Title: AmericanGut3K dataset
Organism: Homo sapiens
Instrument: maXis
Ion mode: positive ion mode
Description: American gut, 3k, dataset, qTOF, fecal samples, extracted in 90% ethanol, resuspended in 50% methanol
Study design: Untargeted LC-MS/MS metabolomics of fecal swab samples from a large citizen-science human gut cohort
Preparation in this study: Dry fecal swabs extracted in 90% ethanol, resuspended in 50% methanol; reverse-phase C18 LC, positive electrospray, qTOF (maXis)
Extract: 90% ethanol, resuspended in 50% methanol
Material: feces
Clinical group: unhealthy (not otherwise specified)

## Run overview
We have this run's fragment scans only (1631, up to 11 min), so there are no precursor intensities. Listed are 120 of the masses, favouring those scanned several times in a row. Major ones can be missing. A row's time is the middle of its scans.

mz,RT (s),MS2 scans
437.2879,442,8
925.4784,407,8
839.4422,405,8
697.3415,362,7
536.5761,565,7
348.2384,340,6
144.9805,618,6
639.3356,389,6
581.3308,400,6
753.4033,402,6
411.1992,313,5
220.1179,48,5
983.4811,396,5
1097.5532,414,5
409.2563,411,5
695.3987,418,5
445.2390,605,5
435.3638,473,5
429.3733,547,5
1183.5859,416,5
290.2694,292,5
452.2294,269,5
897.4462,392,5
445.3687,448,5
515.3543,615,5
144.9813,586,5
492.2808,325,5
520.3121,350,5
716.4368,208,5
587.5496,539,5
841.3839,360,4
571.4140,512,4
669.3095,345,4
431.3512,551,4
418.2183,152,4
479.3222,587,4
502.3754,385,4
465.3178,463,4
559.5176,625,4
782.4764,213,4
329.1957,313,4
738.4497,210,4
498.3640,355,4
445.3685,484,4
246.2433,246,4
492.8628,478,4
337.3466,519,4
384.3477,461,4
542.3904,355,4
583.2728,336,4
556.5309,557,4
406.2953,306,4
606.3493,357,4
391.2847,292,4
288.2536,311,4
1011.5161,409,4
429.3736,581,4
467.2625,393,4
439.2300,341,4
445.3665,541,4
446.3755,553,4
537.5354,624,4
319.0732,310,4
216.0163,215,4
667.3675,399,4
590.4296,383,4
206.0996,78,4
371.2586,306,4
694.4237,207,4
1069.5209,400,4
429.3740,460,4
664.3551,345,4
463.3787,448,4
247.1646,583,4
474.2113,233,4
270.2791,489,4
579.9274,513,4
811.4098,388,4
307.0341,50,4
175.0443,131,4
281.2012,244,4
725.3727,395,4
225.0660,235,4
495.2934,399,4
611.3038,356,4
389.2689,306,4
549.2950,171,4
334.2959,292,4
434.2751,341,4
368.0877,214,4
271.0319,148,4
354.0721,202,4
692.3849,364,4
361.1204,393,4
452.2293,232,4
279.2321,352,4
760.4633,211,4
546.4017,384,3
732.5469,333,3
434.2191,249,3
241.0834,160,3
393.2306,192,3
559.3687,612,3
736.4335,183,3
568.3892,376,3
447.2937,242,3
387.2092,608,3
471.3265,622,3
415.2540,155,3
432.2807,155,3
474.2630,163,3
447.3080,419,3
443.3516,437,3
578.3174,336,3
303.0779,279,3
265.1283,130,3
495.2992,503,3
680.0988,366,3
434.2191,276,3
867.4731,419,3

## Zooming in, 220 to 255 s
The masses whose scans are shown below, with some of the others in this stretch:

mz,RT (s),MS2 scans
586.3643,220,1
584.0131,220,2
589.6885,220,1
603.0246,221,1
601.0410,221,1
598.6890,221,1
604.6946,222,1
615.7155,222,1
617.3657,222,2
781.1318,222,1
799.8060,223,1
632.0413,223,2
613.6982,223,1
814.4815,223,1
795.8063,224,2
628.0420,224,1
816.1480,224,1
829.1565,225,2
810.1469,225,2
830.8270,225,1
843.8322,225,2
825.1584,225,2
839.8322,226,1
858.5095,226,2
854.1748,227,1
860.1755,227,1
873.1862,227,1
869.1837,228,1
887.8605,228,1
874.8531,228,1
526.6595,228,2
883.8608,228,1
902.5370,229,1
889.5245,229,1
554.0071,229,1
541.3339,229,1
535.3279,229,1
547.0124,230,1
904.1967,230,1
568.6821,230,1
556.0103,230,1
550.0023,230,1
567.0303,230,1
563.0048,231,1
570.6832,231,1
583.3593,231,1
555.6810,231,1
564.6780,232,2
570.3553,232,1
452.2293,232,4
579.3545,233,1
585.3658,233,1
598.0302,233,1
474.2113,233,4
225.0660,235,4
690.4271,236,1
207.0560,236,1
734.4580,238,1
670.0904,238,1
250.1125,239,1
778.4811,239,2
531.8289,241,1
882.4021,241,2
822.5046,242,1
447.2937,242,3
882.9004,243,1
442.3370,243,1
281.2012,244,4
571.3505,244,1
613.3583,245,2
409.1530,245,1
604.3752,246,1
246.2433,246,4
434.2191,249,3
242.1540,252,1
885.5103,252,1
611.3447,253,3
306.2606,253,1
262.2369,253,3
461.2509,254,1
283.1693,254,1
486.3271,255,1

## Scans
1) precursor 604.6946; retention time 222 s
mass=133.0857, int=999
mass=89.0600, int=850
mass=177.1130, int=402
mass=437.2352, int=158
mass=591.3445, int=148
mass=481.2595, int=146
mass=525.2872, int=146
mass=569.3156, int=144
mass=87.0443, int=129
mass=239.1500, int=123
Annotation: Low-mass fragments fit 89.0600 C4H9O2+, 87.0443 C4H7O2+. Possible markers: 89.0600 (polyethylene glycol unit).

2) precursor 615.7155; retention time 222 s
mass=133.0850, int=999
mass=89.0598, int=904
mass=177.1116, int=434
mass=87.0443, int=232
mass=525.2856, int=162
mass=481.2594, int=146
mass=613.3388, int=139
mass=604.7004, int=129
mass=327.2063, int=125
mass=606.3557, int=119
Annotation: Low-mass fragments fit 89.0598 C4H9O2+, 87.0443 C4H7O2+. Possible markers: 89.0598 (polyethylene glycol unit).

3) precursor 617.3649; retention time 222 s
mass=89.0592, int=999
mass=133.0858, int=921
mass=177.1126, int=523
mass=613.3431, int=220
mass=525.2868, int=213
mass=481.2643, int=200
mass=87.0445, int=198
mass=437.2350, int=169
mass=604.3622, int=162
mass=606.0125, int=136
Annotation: Low-mass fragments fit 89.0592 C4H9O2+, 87.0445 C4H7O2+. Possible markers: 89.0592 (polyethylene glycol unit).

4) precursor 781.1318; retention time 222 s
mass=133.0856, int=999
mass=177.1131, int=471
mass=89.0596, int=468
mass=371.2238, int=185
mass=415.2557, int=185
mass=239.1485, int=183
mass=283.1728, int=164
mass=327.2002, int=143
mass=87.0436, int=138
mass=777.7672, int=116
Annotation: Low-mass fragments fit 89.0596 C4H9O2+, 87.0436 C4H7O2+. Possible markers: 89.0596 (polyethylene glycol unit).

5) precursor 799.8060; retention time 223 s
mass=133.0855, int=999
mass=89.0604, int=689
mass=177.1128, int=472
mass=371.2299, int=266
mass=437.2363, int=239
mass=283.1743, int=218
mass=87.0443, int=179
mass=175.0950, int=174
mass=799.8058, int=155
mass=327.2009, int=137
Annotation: Low-mass fragments fit 89.0604 C4H9O2+, 87.0443 C4H7O2+. Possible markers: 89.0604 (polyethylene glycol unit).

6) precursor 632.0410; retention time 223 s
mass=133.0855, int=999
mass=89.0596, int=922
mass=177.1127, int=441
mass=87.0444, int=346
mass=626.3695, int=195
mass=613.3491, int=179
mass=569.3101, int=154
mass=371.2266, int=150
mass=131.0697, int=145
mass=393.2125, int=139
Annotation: Low-mass fragments fit 89.0596 C4H9O2+, 87.0444 C4H7O2+. Possible markers: 89.0596 (polyethylene glycol unit).

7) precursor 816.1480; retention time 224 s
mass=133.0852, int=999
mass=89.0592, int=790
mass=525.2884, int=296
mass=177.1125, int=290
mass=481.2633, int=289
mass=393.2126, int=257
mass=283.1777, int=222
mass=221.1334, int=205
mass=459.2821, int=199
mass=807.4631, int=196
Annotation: Low-mass fragments fit 89.0592 C4H9O2+. Possible markers: 89.0592 (polyethylene glycol unit).

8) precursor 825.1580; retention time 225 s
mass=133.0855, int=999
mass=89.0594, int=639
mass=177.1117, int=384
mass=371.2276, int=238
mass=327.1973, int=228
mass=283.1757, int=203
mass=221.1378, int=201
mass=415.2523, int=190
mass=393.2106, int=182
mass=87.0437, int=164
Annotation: Low-mass fragments fit 89.0594 C4H9O2+, 87.0437 C4H7O2+. Possible markers: 89.0594 (polyethylene glycol unit).

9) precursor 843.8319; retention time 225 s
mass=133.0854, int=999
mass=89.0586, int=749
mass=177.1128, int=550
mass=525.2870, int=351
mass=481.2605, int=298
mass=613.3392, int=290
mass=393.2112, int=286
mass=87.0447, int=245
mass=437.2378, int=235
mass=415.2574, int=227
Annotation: Low-mass fragments fit 89.0586 C4H9O2+, 87.0447 C4H7O2+. Possible markers: 89.0586 (polyethylene glycol unit).

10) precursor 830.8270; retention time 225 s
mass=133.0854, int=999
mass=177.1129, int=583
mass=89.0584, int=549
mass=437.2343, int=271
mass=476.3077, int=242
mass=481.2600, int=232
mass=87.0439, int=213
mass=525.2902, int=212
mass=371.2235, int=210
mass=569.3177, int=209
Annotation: Low-mass fragments fit 87.0439 C4H7O2+.

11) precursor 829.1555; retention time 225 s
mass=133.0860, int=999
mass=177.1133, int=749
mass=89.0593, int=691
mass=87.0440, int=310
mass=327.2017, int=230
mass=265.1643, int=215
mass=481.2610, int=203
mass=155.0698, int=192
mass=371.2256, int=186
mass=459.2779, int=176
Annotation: Low-mass fragments fit 133.0860 C6H13O3+, 89.0593 C4H9O2+, 87.0440 C4H7O2+. Possible markers: 133.0860 (polyethylene glycol unit), 89.0593 (polyethylene glycol unit).

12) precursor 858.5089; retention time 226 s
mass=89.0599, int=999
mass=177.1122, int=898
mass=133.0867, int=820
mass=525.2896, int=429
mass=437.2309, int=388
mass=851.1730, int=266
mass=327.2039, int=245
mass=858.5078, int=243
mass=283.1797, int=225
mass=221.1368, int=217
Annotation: Low-mass fragments fit 133.0867 C6H13O3+, 89.0599 C4H9O2+. Possible markers: 133.0867 (polyethylene glycol unit), 89.0599 (polyethylene glycol unit).

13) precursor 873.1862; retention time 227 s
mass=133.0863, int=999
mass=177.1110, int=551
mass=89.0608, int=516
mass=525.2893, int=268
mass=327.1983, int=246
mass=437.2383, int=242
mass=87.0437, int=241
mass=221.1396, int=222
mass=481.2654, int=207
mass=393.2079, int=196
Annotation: Low-mass fragments fit 133.0863 C6H13O3+, 87.0437 C4H7O2+. Possible markers: 133.0863 (polyethylene glycol unit).

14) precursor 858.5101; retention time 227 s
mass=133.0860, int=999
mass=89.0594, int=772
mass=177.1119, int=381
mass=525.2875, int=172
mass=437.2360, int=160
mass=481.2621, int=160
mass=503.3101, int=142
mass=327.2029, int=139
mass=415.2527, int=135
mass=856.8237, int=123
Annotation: Low-mass fragments fit 133.0860 C6H13O3+, 89.0594 C4H9O2+. Possible markers: 133.0860 (polyethylene glycol unit), 89.0594 (polyethylene glycol unit).

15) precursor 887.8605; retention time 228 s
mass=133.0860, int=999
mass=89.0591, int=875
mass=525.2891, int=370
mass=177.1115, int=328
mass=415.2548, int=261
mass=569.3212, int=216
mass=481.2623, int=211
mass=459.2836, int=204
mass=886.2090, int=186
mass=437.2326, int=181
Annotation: Low-mass fragments fit 133.0860 C6H13O3+, 89.0591 C4H9O2+. Possible markers: 133.0860 (polyethylene glycol unit), 89.0591 (polyethylene glycol unit).

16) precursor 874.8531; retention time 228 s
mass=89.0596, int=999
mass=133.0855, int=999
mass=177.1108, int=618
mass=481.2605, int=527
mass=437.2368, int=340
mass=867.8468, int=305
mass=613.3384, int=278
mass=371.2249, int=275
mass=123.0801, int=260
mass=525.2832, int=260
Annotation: Low-mass fragments fit 89.0596 C4H9O2+. Possible markers: 89.0596 (polyethylene glycol unit).

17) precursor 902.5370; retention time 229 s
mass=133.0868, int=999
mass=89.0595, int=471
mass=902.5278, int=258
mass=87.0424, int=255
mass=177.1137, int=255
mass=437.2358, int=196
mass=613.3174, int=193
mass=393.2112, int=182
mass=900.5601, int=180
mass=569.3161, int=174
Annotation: Low-mass fragments fit 89.0595 C4H9O2+. Possible markers: 89.0595 (polyethylene glycol unit).

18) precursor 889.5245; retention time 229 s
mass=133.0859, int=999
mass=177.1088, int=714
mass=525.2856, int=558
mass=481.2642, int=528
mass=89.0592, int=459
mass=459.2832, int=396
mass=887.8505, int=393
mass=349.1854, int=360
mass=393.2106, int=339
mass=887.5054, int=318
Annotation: Low-mass fragments fit 133.0859 C6H13O3+, 89.0592 C4H9O2+. Possible markers: 133.0859 (polyethylene glycol unit), 89.0592 (polyethylene glycol unit).

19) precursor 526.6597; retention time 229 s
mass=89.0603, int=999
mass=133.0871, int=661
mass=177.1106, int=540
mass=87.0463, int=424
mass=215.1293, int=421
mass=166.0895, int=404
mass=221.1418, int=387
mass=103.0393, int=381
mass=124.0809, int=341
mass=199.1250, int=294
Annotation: Low-mass fragments fit 103.0393 C4H7O3+, 89.0603 C4H9O2+. Possible markers: 89.0603 (polyethylene glycol unit).

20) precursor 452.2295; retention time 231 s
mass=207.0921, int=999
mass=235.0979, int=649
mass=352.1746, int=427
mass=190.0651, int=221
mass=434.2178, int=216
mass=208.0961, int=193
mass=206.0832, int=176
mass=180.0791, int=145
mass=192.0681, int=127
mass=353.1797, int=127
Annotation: Likely Valeryl-4-hydroxyvalsartan, CC(O)CCC(=O)N(Cc1ccc(-c2ccccc2-c2nn[nH]n2)cc1)C(C(=O)O)C(C)C (C24H29N5O4, [M+H]+). Confidence 0.88. Likely class: Carboxylic acids and derivatives.
Annotated peaks: 190.0651: C14H8N+ | 192.0681: C13H8N2+• | 206.0832: C14H10N2+• | 207.0921: C14H11N2+ | 235.0979: C14H11N4+ | 352.1746: C19H22N5O2+ | 434.2178: C24H28N5O3+
Structure candidates for C24H29N5O4 [M+H]+, most likely first: Valeryl-4-hydroxyvalsartan, CC(O)CCC(=O)N(Cc1ccc(-c2ccccc2-c2nn[nH]n2)cc1)C(C(=O)O)C(C)C: 0.88 | something else: 0.12

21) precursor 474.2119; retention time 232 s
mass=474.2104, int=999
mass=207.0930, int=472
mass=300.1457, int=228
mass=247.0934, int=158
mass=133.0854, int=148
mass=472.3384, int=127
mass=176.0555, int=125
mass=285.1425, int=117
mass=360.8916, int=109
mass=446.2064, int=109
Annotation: Comes out with scan 20, and the two masses fit one molecule, C24H29N5O4, as [M+H]+ there and [M+Na]+ here. The ion is then C24H29N5NaO4+.

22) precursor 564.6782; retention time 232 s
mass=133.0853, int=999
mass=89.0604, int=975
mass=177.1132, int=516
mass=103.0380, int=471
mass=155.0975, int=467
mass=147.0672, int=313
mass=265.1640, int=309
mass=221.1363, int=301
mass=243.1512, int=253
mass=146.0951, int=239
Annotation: Low-mass fragments fit 103.0380 C4H7O3+, 89.0604 C4H9O2+. Possible markers: 89.0604 (polyethylene glycol unit).

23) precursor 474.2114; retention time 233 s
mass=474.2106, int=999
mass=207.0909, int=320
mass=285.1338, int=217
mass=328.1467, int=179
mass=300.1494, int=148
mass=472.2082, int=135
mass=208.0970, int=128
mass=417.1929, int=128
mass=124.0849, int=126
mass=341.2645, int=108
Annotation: Comes out with scan 20, and together they fit one molecule, C24H29N5O4, as [M+H]+ there and [M+Na]+ here. [M+Na]+ of C24H29N5O4; probably Valeryl-4-hydroxyvalsartan, CC(O)CCC(=O)N(Cc1ccc(-c2ccccc2-c2nn[nH]n2)cc1)C(C(=O)O)C(C)C or a near isomer. Confidence 0.75.
Annotated peaks: 124.0849: C4H11N3Na+ | 207.0909: C14H11N2+ | 300.1494: C20H18N3+ | 417.1929: C24H25N4O3+
Structure candidates for C24H29N5O4 [M+Na]+, most likely first: Valeryl-4-hydroxyvalsartan, CC(O)CCC(=O)N(Cc1ccc(-c2ccccc2-c2nn[nH]n2)cc1)C(C(=O)O)C(C)C: 0.43 | CCOC(=O)C(C(C)CO)N(Cc1ccc(-c2ccccc2-c2nn[nH]n2)cc1)C(=O)CC (in silico): 0.05 | something else: 0.52

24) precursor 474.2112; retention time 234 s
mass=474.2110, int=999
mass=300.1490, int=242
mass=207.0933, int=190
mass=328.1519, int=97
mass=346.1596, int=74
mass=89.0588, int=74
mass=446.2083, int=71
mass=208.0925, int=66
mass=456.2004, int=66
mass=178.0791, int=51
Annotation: Appears at about the same time as scan 20, and together they fit one molecule, C24H29N5O4, as [M+H]+ there and [M+Na]+ here. [M+Na]+ of C24H29N5O4; probably Valeryl-4-hydroxyvalsartan, CC(O)CCC(=O)N(Cc1ccc(-c2ccccc2-c2nn[nH]n2)cc1)C(C(=O)O)C(C)C or a near isomer. Confidence 0.75. Likely class: Carboxylic acids and derivatives.
Annotated peaks: 300.1490: C20H18N3+ | 346.1596: C15H23N4NaO4+• | 456.2004: C24H27N5NaO3+ | 474.2110: precursor
Structure candidates for C24H29N5O4 [M+Na]+, most likely first: Valeryl-4-hydroxyvalsartan, CC(O)CCC(=O)N(Cc1ccc(-c2ccccc2-c2nn[nH]n2)cc1)C(C(=O)O)C(C)C: 0.43 | CCOC(=O)C(C(C)CO)N(Cc1ccc(-c2ccccc2-c2nn[nH]n2)cc1)C(=O)CC (in silico): 0.04 | something else: 0.53

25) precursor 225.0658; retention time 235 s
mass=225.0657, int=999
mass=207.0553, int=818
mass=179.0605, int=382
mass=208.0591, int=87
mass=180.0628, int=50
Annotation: Likely phenazine-1-carboxylic acid, O=C(O)c1cccc2nc3ccccc3nc12 (C13H8N2O2, [M+H]+). Confidence 0.89.
Annotated peaks: 179.0605: C12H7N2+ | 207.0553: C13H7N2O+ | 225.0657: precursor
Structure candidates for C13H8N2O2 [M+H]+, most likely first: phenazine-1-carboxylic acid, O=C(O)c1cccc2nc3ccccc3nc12: 0.89 | something else: 0.11

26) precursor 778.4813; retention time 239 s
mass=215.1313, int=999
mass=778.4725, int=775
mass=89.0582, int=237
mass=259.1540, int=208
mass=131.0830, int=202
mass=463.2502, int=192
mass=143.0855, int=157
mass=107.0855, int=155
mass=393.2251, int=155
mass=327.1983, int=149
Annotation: Composition C35H72NO17+; not identified further. A better scan would help confirm this.

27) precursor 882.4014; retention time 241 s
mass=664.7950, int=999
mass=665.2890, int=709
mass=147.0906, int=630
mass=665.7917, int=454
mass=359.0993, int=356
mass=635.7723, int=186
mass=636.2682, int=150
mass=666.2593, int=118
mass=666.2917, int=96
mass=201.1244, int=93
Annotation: Low-mass fragments fit 147.0906 C9H11N2+.

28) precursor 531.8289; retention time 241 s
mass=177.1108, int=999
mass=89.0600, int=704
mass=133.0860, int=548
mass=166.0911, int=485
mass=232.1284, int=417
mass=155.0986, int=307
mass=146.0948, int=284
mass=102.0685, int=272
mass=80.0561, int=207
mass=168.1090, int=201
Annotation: Low-mass fragments fit 133.0860 C6H13O3+, 89.0600 C4H9O2+. Possible markers: 133.0860 (polyethylene glycol unit), 89.0600 (polyethylene glycol unit).

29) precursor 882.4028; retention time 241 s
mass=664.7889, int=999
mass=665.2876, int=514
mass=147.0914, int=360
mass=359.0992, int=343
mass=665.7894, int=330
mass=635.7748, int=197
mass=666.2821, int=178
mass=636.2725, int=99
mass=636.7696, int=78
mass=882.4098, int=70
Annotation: Low-mass fragments fit 147.0914 C9H11N2+.

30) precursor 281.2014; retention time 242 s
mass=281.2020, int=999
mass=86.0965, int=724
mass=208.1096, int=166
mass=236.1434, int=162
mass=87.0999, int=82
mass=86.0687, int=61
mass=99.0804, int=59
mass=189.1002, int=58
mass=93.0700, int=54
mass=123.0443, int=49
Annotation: [M+H]+ of C19H24N2; best candidate, uncertain: imipramine, CN(C)CCCN1c2ccccc2CCc2ccccc21. Confidence 0.61. Likely class: Benzazepines.
Annotated peaks: 86.0965: C5H12N+ | 93.0700: C7H9+ | 236.1434: C17H18N+ | 281.2020: precursor
Structure candidates for C19H24N2 [M+H]+, most likely first: imipramine, CN(C)CCCN1c2ccccc2CCc2ccccc21: 0.61 | Propazepine, CN(C)CCCN1Cc2ccccc2Cc2ccccc21: 0.07 | something else: 0.32

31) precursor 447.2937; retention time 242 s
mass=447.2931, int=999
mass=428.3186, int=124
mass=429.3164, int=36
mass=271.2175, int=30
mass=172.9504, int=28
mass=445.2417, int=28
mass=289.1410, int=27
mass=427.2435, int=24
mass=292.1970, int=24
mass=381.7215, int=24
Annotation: Tentative composition C21H44NaO8+. This ion alone may not settle the call.

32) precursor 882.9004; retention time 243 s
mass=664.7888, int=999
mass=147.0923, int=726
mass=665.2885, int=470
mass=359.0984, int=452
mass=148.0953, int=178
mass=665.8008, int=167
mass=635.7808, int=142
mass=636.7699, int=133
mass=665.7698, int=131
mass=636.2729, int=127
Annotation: No confident match or formula.

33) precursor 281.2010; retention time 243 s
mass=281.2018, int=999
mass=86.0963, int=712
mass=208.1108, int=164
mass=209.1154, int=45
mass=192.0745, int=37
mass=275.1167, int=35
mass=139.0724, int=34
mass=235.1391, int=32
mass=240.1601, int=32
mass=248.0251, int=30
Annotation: [M+H]+ of C19H24N2; best candidate, uncertain: imipramine, CN(C)CCCN1c2ccccc2CCc2ccccc21. Confidence 0.57. Likely class: Benzazepines.
Annotated peaks: 86.0963: C5H12N+ | 208.1108: C15H14N+ | 281.2018: precursor
Structure candidates for C19H24N2 [M+H]+, most likely first: imipramine, CN(C)CCCN1c2ccccc2CCc2ccccc21: 0.57 | Propazepine, CN(C)CCCN1Cc2ccccc2Cc2ccccc21: 0.08 | CNCC(C)CN1c2ccccc2CCc2ccccc21: 0.06 | something else: 0.29

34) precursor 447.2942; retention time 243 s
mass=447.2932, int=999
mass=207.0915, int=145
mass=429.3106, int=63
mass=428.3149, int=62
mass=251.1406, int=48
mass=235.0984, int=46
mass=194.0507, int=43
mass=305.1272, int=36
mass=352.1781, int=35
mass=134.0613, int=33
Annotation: Tentative composition C21H44NaO8+. This ion alone may not settle the call.

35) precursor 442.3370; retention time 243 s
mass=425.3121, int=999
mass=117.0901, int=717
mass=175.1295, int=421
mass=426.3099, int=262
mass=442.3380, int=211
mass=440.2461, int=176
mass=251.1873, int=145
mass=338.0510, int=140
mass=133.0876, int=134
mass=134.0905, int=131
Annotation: Likely PPG (7), CC(O)COC(C)COC(C)COC(C)COC(C)COC(C)COC(C)CO (C21H44O8, [M+NH4]+).

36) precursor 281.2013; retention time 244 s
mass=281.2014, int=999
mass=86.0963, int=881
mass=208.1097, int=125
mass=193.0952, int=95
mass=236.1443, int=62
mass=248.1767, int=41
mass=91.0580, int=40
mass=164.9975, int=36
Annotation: [M+H]+ of C19H24N2; best candidate, uncertain: imipramine, CN(C)CCCN1c2ccccc2CCc2ccccc21. Confidence 0.61. Likely class: Benzazepines.
Annotated peaks: 86.0963: C5H12N+ | 236.1443: C17H18N+ | 281.2014: precursor
Structure candidates for C19H24N2 [M+H]+, most likely first: imipramine, CN(C)CCCN1c2ccccc2CCc2ccccc21: 0.61 | Propazepine, CN(C)CCCN1Cc2ccccc2Cc2ccccc21: 0.05 | CN(C)CCCN1C2=CC=CCC2=CCc2ccccc21: 0.03 | something else: 0.31

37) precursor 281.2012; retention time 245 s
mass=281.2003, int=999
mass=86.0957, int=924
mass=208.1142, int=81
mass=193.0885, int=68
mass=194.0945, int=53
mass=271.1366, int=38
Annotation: [M+H]+ of C19H24N2; best candidate, uncertain: imipramine, CN(C)CCCN1c2ccccc2CCc2ccccc21. Confidence 0.57. Likely class: Benzazepines.
Annotated peaks: 86.0957: C5H12N+ | 281.2003: precursor
Structure candidates for C19H24N2 [M+H]+, most likely first: imipramine, CN(C)CCCN1c2ccccc2CCc2ccccc21: 0.57 | CNCC(C)CN1c2ccccc2CCc2ccccc21: 0.08 | something else: 0.35

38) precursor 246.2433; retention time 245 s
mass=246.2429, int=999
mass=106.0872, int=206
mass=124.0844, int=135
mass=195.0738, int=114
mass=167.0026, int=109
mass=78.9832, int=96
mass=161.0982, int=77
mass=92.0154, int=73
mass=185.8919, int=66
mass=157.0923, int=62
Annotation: Tentative composition C14H32NO2+.

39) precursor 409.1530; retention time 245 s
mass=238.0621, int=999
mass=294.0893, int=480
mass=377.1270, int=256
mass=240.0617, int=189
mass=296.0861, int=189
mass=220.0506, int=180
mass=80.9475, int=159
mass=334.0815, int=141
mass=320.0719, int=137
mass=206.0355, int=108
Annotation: [M+H]+ of C20H25ClN2O5; best candidate, uncertain: amlodipine, CCOC(=O)C1=C(COCCN)NC(C)=C(C(=O)OC)C1c1ccccc1Cl. Confidence 0.61.
Annotated peaks: 206.0355: C11H9ClNO+ | 220.0506: C12H11ClNO+ | 238.0621: C12H13ClNO2+ | 240.0617: C8H15ClNO5+ | 294.0893: C15H17ClNO3+ | 334.0815: C17H17ClNO4+ | 377.1270: C19H22ClN2O4+
Structure candidates for C20H25ClN2O5 [M+H]+, most likely first: amlodipine, CCOC(=O)C1=C(COCCN)NC(C)=C(C(=O)OC)C1c1ccccc1Cl: 0.79 | something else: 0.21

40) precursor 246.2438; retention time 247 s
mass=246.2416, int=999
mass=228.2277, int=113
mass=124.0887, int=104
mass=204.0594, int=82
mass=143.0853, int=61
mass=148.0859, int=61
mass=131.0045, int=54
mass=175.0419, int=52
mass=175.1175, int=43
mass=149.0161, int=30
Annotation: Composition C14H32NO2+; not identified further. A better scan would help confirm this.

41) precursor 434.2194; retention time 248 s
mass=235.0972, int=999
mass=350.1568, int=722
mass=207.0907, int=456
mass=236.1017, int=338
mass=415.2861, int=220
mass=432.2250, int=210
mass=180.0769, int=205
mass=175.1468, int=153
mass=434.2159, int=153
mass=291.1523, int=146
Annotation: Tentative composition C24H28N5O3+. Confidence 0.75. Likely class: Carboxylic acids and derivatives.
Annotated peaks: 175.1468: C13H19+ | 180.0769: C8H10N3O2+ | 207.0907: C14H11N2+ | 235.0972: C14H11N4+ | 434.2159: precursor

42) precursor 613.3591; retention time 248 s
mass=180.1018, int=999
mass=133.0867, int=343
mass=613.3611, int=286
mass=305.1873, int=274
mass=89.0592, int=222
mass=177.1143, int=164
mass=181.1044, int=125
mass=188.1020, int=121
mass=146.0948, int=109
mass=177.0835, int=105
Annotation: Tentative composition C33H49N4O7+. A better scan would help confirm this. Confidence 0.76.
Annotated peaks: 180.1018: C10H14NO2+ | 188.1020: C7H14N3O3+ | 613.3611: precursor

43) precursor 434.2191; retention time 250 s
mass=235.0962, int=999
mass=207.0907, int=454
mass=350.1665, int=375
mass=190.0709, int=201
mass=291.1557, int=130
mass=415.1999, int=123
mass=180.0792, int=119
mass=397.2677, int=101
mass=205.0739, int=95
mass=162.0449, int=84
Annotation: Tentative composition C24H28N5O3+. Confidence 0.75.
Annotated peaks: 190.0709: C8H8N5O+ | 207.0907: C14H11N2+ | 235.0962: C14H11N4+ | 291.1557: C15H21N3O3+• | 415.1999: C24H25N5O2+•

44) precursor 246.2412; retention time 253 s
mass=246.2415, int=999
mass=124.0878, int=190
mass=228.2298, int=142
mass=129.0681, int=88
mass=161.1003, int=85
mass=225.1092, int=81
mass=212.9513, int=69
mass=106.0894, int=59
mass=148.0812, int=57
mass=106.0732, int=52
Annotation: Tentative composition C14H32NO2+. A better scan would help confirm this.

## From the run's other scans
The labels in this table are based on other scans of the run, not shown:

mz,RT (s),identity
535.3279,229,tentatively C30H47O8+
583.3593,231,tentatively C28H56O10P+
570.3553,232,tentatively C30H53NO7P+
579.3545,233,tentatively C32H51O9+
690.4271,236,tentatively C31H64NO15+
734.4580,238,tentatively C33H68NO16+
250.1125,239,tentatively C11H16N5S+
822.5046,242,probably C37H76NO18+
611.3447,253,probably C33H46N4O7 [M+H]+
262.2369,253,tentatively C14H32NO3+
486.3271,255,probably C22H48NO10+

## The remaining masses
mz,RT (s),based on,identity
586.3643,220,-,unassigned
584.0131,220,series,"likely a PEG-type polymer or detergent, in a series with steps of C2H4O"
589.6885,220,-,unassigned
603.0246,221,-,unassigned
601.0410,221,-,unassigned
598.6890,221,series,"likely a PEG-type polymer or detergent, in a series with steps of C2H4O"
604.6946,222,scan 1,unassigned
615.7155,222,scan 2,unassigned
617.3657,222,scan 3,unassigned
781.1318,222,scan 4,unassigned
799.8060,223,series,"likely a PEG-type polymer or detergent, in a series with steps of C2H4O"
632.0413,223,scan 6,unassigned
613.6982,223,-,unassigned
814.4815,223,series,"likely a PEG-type polymer or detergent, in a series with steps of C2H4O"
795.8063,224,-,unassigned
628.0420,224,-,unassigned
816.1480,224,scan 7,unassigned
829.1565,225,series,"likely a PEG-type polymer or detergent, in a series with steps of C2H4O"
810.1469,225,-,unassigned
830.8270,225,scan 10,unassigned
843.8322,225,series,"likely a PEG-type polymer or detergent, in a series with steps of C2H4O"
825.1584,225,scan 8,unassigned
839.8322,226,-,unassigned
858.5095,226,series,"likely a PEG-type polymer or detergent, in a series with steps of C2H4O"
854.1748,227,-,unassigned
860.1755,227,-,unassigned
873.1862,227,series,"likely a PEG-type polymer or detergent, in a series with steps of C2H4O"
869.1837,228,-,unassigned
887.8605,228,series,"likely a PEG-type polymer or detergent, in a series with steps of C2H4O"
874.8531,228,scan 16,unassigned
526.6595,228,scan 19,unassigned
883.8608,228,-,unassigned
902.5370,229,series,"likely a PEG-type polymer or detergent, in a series with steps of C2H4O"
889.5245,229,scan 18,unassigned
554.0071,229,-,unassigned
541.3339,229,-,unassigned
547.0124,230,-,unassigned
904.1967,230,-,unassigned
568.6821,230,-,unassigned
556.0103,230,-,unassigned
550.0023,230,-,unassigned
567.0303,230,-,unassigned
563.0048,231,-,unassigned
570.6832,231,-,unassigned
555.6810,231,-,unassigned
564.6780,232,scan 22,unassigned
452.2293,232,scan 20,"likely Valeryl-4-hydroxyvalsartan, C24H29N5O4 [M+H]+"
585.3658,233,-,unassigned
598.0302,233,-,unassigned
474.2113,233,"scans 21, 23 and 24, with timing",probably [M+Na]+ of the molecule that gives 452.2293 (likely Valeryl-4-hydroxyvalsartan)
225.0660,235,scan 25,"likely phenazine-1-carboxylic acid, C13H8N2O2 [M+H]+"
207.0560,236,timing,probably [M+H-H2O]+ of the molecule that gives 225.0660 (likely phenazine-1-carboxylic acid)
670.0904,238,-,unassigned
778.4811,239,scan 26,probably C35H72NO17+
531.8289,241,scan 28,unassigned
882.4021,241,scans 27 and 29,unassigned
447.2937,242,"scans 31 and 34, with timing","probably [M+Na]+ of the molecule that gives 442.3370 (likely PPG (7)), usually a lab contaminant"
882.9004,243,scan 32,unassigned
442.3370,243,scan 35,"likely PPG (7), C21H44O8 [M+NH4]+, usually a lab contaminant"
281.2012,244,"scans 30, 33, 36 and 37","tentatively imipramine, C19H24N2 [M+H]+"
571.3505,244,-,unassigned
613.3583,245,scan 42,tentatively C33H49N4O7+
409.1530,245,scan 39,"tentatively amlodipine, C20H25ClN2O5 [M+H]+"
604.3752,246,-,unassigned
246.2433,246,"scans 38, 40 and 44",tentatively C14H32NO2+
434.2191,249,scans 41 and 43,tentatively C24H28N5O3+
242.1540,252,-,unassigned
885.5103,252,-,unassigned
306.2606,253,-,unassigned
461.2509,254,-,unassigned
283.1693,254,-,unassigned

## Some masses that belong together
- At 232 s, 2 masses probably come from one molecule, likely Valeryl-4-hydroxyvalsartan (C24H29N5O4): 452.2293 [M+H]+ and 474.2113 [M+Na]+.
- At 235 s, 2 masses probably come from one molecule, likely phenazine-1-carboxylic acid (C13H8N2O2): 225.0660 [M+H]+ and 207.0560 [M+H-H2O]+.
- At 243 s, 2 masses probably come from one molecule, likely PPG (7) (C21H44O8), usually a lab contaminant: 442.3370 [M+NH4]+ and 447.2937 [M+Na]+.